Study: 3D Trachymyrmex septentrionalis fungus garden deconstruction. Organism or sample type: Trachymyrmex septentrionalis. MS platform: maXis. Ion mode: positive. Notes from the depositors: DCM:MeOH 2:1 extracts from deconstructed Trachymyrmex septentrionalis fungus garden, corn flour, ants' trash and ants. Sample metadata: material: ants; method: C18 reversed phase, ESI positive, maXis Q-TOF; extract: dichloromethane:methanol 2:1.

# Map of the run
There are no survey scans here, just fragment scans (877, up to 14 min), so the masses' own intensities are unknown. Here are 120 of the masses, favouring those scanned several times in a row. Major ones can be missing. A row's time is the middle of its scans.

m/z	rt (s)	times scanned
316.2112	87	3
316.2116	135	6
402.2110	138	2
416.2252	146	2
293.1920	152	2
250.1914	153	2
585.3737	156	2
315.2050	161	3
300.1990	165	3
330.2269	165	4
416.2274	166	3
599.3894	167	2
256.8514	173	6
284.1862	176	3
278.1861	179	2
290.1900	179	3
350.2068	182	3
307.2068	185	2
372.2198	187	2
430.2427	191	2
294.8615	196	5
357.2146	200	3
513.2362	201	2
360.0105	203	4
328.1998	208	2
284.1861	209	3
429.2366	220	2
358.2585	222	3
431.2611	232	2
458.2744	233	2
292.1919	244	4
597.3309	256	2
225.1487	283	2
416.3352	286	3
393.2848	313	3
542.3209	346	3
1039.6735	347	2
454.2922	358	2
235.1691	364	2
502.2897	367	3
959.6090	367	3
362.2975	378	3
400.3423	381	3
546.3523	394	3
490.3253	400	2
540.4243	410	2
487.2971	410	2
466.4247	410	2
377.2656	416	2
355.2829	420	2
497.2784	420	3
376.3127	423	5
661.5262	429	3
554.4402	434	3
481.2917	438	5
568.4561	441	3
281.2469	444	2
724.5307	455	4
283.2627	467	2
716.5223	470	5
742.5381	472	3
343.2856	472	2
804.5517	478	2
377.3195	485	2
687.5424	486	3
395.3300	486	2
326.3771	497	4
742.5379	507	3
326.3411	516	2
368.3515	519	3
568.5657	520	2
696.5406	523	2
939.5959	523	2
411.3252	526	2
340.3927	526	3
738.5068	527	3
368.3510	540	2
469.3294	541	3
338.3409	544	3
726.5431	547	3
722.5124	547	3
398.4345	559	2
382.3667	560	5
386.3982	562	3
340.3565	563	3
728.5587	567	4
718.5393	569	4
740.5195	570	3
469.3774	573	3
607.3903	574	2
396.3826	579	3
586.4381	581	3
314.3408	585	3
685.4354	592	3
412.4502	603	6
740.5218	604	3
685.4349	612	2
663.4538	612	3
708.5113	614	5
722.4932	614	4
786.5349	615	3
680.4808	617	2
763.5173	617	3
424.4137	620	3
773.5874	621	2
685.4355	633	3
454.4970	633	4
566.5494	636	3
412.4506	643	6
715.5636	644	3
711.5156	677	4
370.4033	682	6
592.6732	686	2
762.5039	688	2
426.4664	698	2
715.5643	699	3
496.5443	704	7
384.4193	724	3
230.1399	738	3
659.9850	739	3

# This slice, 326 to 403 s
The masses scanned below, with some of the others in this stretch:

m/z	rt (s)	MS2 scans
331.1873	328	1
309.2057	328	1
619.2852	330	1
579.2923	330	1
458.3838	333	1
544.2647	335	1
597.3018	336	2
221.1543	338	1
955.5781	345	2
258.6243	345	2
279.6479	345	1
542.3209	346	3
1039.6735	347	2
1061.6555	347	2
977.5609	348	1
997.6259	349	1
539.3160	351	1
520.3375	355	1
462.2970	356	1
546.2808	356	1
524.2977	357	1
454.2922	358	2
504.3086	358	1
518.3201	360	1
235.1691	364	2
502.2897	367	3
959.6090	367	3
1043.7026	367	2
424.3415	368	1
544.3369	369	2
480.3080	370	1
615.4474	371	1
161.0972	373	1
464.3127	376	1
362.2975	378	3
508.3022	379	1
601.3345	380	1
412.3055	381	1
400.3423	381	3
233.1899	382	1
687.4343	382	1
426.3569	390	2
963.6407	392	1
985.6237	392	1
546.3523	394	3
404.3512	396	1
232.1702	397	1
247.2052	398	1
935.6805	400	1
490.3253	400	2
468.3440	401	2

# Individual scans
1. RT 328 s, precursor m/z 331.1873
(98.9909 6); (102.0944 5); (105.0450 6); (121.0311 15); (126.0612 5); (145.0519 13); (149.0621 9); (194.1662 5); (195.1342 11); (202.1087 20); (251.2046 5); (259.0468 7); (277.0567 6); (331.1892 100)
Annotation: Best ion formula, uncertain: C18H28NaO4+. This scan alone may not settle the call.

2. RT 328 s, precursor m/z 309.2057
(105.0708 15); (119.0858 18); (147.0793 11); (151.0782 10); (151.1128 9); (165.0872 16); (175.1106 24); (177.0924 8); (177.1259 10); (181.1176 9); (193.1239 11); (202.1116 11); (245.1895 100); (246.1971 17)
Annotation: Composition C18H29O4+; not identified further. This scan alone may not settle the call. Estimated probability 0.98.
Peak assignments: 105.0708 C8H9+; 119.0858 C9H11+; 151.1128 C10H15O+; 245.1895 C17H25O+; 246.1971 C17H26O+•

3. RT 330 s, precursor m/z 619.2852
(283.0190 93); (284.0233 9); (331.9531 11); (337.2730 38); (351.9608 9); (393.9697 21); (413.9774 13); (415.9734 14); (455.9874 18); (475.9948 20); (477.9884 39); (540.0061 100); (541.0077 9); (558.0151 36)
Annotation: Best ion formula, uncertain: C27H49NaO12P+. Much of the strong signal is not assigned to this ion.

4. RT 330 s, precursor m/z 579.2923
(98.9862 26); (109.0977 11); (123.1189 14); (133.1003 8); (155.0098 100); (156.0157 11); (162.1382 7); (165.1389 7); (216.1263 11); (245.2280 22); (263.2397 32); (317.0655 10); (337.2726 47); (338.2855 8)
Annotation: Best ion formula, uncertain: C27H48O11P+. Another ion of the same compound would help confirm this. Estimated probability 0.87.
Peak assignments: 133.1003 C10H13+; 155.0098 C3H8O5P+; 317.0655 C16H13O7+; 337.2726 C21H37O3+

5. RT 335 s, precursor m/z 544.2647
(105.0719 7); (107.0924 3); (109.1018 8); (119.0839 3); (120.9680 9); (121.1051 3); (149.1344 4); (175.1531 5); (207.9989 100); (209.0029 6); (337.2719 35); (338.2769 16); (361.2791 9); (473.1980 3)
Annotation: Likely the lipid LPS 18:2 (C24H44NO9P, [M+Na]+). Estimated probability 0.73.
Peak assignments: 109.1018 C8H13+; 120.9680 C2H2O4P+; 207.9989 C3H8NNaO6P+; 337.2719 C19H38NaO3+

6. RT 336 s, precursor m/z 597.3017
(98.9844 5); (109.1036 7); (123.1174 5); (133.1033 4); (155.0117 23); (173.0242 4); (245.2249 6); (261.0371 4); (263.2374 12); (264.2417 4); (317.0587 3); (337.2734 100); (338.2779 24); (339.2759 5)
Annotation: Likely the lipid LPI 18:2 (C27H49O12P, [M+H]+). This scan alone may not settle the call. Estimated probability 0.75.
Peak assignments: 98.9844 H4O4P+; 123.1174 C9H15+; 261.0371 C6H14O9P+; 263.2374 C18H31O+; 337.2734 C21H37O3+

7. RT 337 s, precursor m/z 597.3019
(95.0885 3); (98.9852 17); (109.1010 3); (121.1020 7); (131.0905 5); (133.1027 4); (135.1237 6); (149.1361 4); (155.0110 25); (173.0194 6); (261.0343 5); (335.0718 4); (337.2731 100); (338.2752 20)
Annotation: Tentatively the lipid LPI 18:2 (C27H49O12P, [M+H]+). Estimated probability 0.65.
Peak assignments: 98.9852 H4O4P+; 121.1020 C9H13+; 155.0110 C3H8O5P+; 337.2731 C21H37O3+

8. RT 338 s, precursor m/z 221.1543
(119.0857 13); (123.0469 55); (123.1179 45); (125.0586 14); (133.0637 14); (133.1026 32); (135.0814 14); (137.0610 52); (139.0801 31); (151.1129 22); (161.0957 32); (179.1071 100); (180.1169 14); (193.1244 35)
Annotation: Composition C14H21O2+; not identified further. This scan alone may not settle the call.

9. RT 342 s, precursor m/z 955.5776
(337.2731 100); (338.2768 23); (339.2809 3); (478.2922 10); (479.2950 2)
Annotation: Best ion formula, uncertain: C46H89N2O14P2+. Estimated probability 0.87. Class: Glycerophospholipids.
Peak assignments: 337.2731 C21H37O3+; 478.2922 C23H45NO7P+

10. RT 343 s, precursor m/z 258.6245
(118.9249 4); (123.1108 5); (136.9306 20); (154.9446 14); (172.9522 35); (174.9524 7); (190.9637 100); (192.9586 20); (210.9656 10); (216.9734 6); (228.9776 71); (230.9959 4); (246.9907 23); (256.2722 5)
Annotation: Reads as inorganic or metal-containing ion. Estimated probability 0.80.

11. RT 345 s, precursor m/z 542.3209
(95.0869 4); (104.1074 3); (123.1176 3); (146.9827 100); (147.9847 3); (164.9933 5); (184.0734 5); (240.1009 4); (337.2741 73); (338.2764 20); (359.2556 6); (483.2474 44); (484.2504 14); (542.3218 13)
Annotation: C26H50NNaO7P+; most likely C26H50NO7P as [M+Na]+. No structure assigned. Estimated probability 0.99.
Peak assignments: 146.9827 C2H5NaO4P+; 164.9933 C2H7NaO5P+; 337.2741 C21H37O3+; 359.2556 C21H36NaO3+; 483.2474 C23H41NaO7P+; 542.3218 C26H50NNaO7P+ (precursor)

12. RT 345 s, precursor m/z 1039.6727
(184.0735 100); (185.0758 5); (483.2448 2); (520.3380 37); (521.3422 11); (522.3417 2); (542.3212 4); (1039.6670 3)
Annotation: Appears at about the same time as scan 11, and the two masses fit one molecule, C26H50NO7P, as [M+Na]+ there and [2M+H]+ here. So this ion is probably C52H101N2O14P2+.
Peak assignments: 184.0735 C5H15NO4P+; 1039.6670 C52H101N2O14P2+ (precursor)

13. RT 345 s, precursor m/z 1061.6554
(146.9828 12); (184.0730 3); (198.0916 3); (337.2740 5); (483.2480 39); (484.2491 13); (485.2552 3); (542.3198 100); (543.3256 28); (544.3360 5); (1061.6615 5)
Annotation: Appears at about the same time as scan 11, and the two masses fit one molecule, C26H50NO7P, as [M+Na]+ there and [2M+Na]+ here. That would make the ion C52H100N2NaO14P2+.

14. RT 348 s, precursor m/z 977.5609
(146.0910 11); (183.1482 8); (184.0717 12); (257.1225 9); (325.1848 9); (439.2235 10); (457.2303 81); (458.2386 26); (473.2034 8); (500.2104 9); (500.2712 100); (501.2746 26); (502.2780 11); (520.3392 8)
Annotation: Tentatively the lipid LPE 18:2 (C23H44NO7P, [2M+Na]+). Another ion of the same compound would help confirm this. Estimated probability 0.64.

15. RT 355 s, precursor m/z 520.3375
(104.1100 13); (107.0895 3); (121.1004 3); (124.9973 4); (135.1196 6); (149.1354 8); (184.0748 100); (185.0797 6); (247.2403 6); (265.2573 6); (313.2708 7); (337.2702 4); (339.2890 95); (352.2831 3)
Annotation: Best ion formula, uncertain: C26H51NO7P+. This scan alone may not settle the call.

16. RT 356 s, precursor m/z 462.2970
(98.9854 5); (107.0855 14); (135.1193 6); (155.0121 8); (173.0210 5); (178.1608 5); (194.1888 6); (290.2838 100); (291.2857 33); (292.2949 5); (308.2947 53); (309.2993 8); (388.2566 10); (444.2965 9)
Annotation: Likely the lipid LPE O-18:3 (C23H44NO6P, [M+H]+). Estimated probability 0.84.
Peak assignments: 107.0855 C8H11+; 173.0210 C3H10O6P+; 290.2838 C20H36N+; 308.2947 C20H38NO+

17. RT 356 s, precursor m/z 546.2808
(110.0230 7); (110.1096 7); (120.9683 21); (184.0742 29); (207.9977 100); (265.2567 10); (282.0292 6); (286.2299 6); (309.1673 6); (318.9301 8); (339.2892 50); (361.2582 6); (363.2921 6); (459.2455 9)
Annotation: C24H46NNaO9P+; most likely C24H46NO9P as [M+Na]+. No structure assigned. Estimated probability 0.92. Class: Glycerophospholipids.
Peak assignments: 110.0230 C5H4NO2+; 120.9683 C2H2O4P+; 207.9977 C3H8NNaO6P+; 309.1673 C15H26NaO5+; 339.2892 C21H39O3+; 361.2582 C19H37O6+

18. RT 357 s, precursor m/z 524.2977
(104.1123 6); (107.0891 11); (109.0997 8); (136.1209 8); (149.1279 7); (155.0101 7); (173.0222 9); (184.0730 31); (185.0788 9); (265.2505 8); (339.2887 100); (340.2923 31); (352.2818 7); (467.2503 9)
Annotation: Elutes with scan 17, and the two masses fit one molecule, C24H46NO9P, as [M+Na]+ there and [M+H]+ here. That would make the ion C24H47NO9P+.
Peak assignments: 155.0101 C3H8O5P+; 184.0730 C5H15NO4P+; 339.2887 C21H39O3+

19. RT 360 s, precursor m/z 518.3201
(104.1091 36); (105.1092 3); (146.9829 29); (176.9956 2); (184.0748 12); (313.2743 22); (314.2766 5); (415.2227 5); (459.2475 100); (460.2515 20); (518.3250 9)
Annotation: Likely the lipid LPC 16:0 (C24H50NO7P, [M+Na]+). This scan alone may not settle the call. Estimated probability 0.75.
Peak assignments: 313.2743 C19H37O3+; 415.2227 C19H37NaO6P+; 459.2475 C21H41NaO7P+; 518.3250 C24H50NNaO7P+ (precursor)

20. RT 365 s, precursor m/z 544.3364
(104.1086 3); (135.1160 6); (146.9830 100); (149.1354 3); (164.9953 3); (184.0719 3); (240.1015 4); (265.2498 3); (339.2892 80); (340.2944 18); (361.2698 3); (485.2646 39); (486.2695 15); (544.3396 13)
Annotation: Composition C26H52NNaO7P+; not identified further. Estimated probability 1.00. Class: Glycerophospholipids.
Peak assignments: 135.1160 C10H15+; 339.2892 C21H39O3+; 485.2646 C23H43NaO7P+; 544.3396 C26H52NNaO7P+ (precursor)

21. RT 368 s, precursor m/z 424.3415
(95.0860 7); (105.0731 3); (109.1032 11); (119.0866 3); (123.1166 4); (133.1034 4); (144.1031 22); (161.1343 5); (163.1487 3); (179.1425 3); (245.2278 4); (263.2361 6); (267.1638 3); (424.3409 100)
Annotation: Best ion formula, uncertain: C25H46NO4+. This scan alone may not settle the call.

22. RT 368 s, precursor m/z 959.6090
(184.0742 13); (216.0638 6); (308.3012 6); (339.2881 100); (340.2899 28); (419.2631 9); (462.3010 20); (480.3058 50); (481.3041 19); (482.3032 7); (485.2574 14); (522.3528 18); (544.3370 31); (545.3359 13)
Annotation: Likely the lipid LPE 18:1 (C23H46NO7P, [2M+H]+). Another ion of the same compound would help confirm this. Estimated probability 0.82.
Peak assignments: 184.0742 C5H15NO4P+; 216.0638 C5H15NO6P+; 339.2881 C21H39O3+; 462.3010 C30H40NO3+

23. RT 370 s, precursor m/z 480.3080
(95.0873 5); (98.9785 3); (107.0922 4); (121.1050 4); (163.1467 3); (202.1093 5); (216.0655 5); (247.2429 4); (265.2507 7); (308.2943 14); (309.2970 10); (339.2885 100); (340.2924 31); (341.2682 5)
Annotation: Elutes with scan 22, and the two masses fit one molecule, C23H46NO7P, as [2M+H]+ there and [M+H]+ here. LPE 18:1, C23H46NO7P, [M+H]+; lysophosphatidylethanolamine by its class-specific fragments.
Peak assignments: 308.2943 C20H38NO+; 339.2885 C21H39O3+; 341.2682 C20H37O4+

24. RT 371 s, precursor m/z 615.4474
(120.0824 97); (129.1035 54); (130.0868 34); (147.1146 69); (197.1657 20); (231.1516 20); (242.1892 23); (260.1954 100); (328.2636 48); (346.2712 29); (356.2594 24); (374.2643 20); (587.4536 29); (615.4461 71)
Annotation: Best ion formula, uncertain: C35H59N4O5+.

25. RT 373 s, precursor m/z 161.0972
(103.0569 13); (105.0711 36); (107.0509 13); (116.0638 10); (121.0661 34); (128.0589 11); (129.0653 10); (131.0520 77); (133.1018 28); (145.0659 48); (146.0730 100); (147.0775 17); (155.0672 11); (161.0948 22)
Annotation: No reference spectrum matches. No confident formula. Losses from the precursor: CO to 133.1018. By mass alone: 133.1018 C10H13+.

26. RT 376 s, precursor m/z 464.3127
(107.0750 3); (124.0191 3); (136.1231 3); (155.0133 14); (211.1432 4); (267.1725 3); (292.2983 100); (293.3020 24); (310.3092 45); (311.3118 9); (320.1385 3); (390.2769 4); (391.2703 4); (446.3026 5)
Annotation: Best ion formula, uncertain: C23H47NO6P+. The call may need more than this one scan.

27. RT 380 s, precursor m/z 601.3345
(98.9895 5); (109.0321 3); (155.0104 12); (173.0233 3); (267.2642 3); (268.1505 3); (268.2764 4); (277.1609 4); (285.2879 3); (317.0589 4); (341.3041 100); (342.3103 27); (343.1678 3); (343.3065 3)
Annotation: Likely the lipid LPI 18:0 (C27H53O12P, [M+H]+). Estimated probability 0.75.
Peak assignments: 155.0104 C3H8O5P+; 341.3041 C21H41O3+

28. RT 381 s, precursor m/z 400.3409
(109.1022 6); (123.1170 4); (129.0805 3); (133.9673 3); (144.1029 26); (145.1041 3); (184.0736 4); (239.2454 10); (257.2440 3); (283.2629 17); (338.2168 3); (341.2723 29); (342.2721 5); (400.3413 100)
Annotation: Composition C23H46NO4+; not identified further.

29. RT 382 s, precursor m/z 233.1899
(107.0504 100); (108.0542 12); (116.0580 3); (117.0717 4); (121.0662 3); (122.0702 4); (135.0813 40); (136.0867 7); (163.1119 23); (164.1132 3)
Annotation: Best ion formula, uncertain: C16H25O+. The call may need more than this one scan.

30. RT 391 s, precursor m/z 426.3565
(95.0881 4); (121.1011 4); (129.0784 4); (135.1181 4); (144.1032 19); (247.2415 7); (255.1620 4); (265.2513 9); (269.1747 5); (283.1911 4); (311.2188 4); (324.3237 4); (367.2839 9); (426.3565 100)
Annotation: Composition C25H48NO4+; not identified further. This scan alone may not settle the call.

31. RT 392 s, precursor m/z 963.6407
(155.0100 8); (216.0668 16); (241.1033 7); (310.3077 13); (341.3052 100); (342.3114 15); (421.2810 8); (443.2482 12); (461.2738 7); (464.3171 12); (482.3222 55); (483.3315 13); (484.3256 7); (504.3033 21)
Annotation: Composition C46H97N2O14P2+; not identified further. This scan alone may not settle the call. Estimated probability 0.93.
Peak assignments: 155.0100 C3H8O5P+; 216.0668 C12H10NO3+; 341.3052 C21H41O3+; 464.3171 C30H42NO3+

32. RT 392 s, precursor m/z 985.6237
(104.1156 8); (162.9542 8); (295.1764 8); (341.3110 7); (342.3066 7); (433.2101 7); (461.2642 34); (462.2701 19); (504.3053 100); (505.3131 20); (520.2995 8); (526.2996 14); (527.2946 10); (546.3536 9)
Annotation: Tentatively the lipid LPE 18:0 (C23H48NO7P, [2M+Na]+). Another ion of the same compound would help confirm this. Estimated probability 0.60.
Peak assignments: 162.9542 C2N2O5P+; 295.1764 C13H27O7+

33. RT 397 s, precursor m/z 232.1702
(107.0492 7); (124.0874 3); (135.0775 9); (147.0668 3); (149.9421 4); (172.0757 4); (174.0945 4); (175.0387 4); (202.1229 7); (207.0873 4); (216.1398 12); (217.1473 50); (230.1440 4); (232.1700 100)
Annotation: C15H22NO+; most likely C15H21NO as [M+H]+. No structure assigned. This scan alone may not settle the call. Estimated probability 0.80.
Candidates for C15H21NO [M+H]+, with the chance of each: Metazocine, CC1C2Cc3ccc(O)cc3C1(C)CCN2C: 13%; other: 87%
Peak assignments: 107.0492 C7H7O+; 202.1229 C13H16NO+; 217.1473 C14H19NO+•; 232.1700 C15H22NO+ (precursor)

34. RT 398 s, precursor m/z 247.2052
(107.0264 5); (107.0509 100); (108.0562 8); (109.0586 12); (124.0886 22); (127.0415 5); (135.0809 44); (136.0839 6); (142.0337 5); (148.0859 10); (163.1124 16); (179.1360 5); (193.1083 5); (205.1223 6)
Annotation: Best ion formula, uncertain: C17H27O+. Much of the strong signal is not assigned to this ion.

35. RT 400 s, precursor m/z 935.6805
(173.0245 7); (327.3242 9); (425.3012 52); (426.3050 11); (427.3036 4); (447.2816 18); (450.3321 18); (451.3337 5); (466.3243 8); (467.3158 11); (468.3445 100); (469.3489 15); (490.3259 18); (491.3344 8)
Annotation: Likely the lipid LPE O-18:0 (C23H50NO6P, [2M+H]+). Another ion of the same compound would help confirm this. Estimated probability 0.72.
Peak assignments: 173.0245 C2H11N2O3P2+; 468.3445 C23H51NO6P+

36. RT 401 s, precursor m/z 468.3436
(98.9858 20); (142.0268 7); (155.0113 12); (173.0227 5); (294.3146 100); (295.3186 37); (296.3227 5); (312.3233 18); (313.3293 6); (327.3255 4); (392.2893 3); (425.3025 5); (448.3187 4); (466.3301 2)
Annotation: Comes out with scan 35, and the two masses fit one molecule, C23H50NO6P, as [2M+H]+ there and [M+H]+ here. Likely the lipid LPE O-18:0 (C23H50NO6P, [M+H]+). This scan alone may not settle the call. Estimated probability 0.78.
Peak assignments: 142.0268 C2H9NO4P+; 155.0113 C3H8O5P+; 294.3146 C20H40N+; 327.3255 C21H43O2+; 425.3025 C21H46O6P+

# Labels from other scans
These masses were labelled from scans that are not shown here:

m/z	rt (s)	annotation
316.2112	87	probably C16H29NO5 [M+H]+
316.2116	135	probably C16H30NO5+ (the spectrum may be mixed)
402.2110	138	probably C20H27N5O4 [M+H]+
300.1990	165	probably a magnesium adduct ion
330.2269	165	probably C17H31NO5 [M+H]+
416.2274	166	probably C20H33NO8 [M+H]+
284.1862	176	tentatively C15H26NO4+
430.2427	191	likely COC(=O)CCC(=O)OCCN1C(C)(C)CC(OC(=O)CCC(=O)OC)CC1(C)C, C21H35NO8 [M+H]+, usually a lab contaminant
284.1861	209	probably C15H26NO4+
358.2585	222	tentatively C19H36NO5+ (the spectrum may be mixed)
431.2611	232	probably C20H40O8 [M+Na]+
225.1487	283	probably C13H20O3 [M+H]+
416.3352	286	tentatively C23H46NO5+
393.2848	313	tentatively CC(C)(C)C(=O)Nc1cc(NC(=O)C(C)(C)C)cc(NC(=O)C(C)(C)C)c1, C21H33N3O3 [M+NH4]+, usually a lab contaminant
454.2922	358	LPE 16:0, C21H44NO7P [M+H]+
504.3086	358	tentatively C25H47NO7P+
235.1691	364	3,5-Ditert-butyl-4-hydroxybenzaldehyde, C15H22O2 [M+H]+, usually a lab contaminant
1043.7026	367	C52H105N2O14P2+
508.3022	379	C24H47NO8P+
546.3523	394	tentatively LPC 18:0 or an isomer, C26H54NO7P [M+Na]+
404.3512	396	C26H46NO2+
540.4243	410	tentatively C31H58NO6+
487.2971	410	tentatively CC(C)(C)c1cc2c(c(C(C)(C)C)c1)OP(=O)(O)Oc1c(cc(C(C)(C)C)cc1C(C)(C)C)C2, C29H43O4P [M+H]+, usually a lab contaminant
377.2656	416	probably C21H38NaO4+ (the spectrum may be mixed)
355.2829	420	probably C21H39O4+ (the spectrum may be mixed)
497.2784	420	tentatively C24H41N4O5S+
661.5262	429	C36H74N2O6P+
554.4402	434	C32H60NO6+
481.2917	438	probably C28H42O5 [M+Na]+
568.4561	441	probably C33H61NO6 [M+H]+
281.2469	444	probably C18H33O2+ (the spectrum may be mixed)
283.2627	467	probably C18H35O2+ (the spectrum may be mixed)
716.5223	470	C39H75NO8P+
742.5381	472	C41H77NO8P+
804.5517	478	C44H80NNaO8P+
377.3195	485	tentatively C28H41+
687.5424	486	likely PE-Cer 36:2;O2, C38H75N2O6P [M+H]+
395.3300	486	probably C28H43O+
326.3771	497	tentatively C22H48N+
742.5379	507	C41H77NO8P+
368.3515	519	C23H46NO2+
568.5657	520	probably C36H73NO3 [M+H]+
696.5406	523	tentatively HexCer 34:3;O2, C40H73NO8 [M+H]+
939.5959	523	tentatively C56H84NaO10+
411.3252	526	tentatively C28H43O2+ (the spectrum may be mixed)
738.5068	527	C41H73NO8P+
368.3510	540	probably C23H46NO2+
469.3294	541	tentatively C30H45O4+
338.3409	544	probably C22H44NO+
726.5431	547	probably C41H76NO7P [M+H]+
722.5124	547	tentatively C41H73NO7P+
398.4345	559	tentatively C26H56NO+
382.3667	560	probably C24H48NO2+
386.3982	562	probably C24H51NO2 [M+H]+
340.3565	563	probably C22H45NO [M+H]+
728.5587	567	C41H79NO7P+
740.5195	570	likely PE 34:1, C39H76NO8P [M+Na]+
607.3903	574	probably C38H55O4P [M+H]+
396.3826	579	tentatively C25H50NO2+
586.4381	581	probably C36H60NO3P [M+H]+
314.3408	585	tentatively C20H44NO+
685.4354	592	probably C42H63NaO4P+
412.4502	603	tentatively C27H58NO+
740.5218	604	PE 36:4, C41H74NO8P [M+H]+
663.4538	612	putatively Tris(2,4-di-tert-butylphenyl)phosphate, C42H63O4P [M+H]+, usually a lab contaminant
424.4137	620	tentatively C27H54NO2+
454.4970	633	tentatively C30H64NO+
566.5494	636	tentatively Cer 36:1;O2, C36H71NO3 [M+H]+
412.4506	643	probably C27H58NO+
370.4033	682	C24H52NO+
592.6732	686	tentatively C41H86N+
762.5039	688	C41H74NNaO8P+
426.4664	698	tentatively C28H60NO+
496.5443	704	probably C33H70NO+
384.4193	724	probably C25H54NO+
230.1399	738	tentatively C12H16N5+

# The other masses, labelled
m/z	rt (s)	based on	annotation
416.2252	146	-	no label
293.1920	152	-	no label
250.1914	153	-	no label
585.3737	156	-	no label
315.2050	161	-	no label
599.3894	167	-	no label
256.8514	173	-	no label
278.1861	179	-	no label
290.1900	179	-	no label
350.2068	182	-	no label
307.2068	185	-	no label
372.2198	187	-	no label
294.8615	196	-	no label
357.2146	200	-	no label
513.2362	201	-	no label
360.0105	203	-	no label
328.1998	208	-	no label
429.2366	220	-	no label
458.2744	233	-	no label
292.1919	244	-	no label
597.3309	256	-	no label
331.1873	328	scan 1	tentatively C18H28NaO4+
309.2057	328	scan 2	probably C18H29O4+
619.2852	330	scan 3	tentatively C27H49NaO12P+ (the spectrum may be mixed)
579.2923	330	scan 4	tentatively C27H48O11P+
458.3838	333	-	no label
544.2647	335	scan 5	likely LPS 18:2, C24H44NO9P [M+Na]+
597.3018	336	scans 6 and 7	likely LPI 18:2, C27H49O12P [M+H]+
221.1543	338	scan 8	probably C14H21O2+
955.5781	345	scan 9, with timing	probably [2M+H]+ of the molecule that gives 977.5609 (tentatively LPE 18:2)
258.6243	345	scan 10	probably an inorganic or metal-containing ion
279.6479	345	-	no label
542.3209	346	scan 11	probably C26H50NO7P [M+Na]+
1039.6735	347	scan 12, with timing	probably [2M+H]+ of the molecule that gives 542.3209 (C26H50NO7P)
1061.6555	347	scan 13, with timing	probably [2M+Na]+ of the molecule that gives 542.3209 (C26H50NO7P)
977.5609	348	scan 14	tentatively LPE 18:2, C23H44NO7P [2M+Na]+
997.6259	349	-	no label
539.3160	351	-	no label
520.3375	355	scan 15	tentatively C26H51NO7P+
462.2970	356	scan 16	likely LPE O-18:3, C23H44NO6P [M+H]+
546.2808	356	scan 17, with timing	probably [M+Na]+ of the molecule that gives 524.2977 (C24H46NO9P)
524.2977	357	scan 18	probably C24H46NO9P [M+H]+
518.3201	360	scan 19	likely LPC 16:0, C24H50NO7P [M+Na]+
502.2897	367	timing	probably [M+Na]+ of the molecule that gives 480.3080 (LPE 18:1)
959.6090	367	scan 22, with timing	probably [2M+H]+ of the molecule that gives 480.3080 (LPE 18:1)
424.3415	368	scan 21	tentatively C25H46NO4+
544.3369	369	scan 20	C26H52NNaO7P+
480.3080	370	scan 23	LPE 18:1, C23H46NO7P [M+H]+
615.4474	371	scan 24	tentatively C35H59N4O5+
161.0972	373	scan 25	no label
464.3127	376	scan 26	tentatively C23H47NO6P+
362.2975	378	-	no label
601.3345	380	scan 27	likely LPI 18:0, C27H53O12P [M+H]+
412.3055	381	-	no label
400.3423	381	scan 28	probably C23H46NO4+
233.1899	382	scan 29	tentatively C16H25O+
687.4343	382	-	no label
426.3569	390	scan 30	probably C25H48NO4+
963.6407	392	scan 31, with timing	probably [2M+H]+ of the molecule that gives 985.6237 (tentatively LPE 18:0)
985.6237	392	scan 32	tentatively LPE 18:0, C23H48NO7P [2M+Na]+
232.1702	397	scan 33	probably C15H21NO [M+H]+
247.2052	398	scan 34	tentatively C17H27O+ (the spectrum may be mixed)
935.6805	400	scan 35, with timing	probably [2M+H]+ of the molecule that gives 468.3440 (likely LPE O-18:0)
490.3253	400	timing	probably [M+Na]+ of the molecule that gives 468.3440 (likely LPE O-18:0)
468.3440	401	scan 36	likely LPE O-18:0, C23H50NO6P [M+H]+
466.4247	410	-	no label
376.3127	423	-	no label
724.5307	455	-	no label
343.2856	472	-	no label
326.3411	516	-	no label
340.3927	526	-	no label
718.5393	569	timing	probably [M+H]+ of the molecule that gives 740.5195 (likely PE 34:1)
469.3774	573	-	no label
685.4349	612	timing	probably [M+Na]+ of the molecule that gives 663.4538 (putatively Tris(2,4-di-tert-butylphenyl)phosphate), usually a lab contaminant
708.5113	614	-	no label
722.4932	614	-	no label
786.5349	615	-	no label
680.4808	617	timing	probably [M+NH4]+ of the molecule that gives 663.4538 (putatively Tris(2,4-di-tert-butylphenyl)phosphate), usually a lab contaminant
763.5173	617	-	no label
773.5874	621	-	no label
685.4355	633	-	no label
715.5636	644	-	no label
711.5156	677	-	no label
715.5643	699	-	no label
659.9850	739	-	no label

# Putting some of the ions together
- At 346 s, 3 masses probably come from one molecule, C26H50NO7P: 542.3209 [M+Na]+, 1039.6735 [2M+H]+ and 1061.6555 [2M+Na]+.
- At 348 s, 2 masses probably come from one molecule, tentatively LPE 18:2 (C23H44NO7P): 977.5609 [2M+Na]+ and 955.5781 [2M+H]+.
- At 357 s, 2 masses probably come from one molecule, C24H46NO9P: 524.2977 [M+H]+ and 546.2808 [M+Na]+.
- At 370 s, 3 masses probably come from one molecule, LPE 18:1 (C23H46NO7P): 480.3080 [M+H]+, 502.2897 [M+Na]+ and 959.6090 [2M+H]+.
- At 392 s, 2 masses probably come from one molecule, tentatively LPE 18:0 (C23H48NO7P): 985.6237 [2M+Na]+ and 963.6407 [2M+H]+.
- At 401 s, 3 masses probably come from one molecule, likely LPE O-18:0 (C23H50NO6P): 468.3440 [M+H]+, 490.3253 [M+Na]+ and 935.6805 [2M+H]+.
- At 570 s, 2 masses probably come from one molecule, likely PE 34:1 (C39H76NO8P): 740.5195 [M+Na]+ and 718.5393 [M+H]+.
- At 612 s, 3 masses probably come from one molecule, putatively Tris(2,4-di-tert-butylphenyl)phosphate (C42H63O4P), usually a lab contaminant: 663.4538 [M+H]+, 685.4349 [M+Na]+ and 680.4808 [M+NH4]+.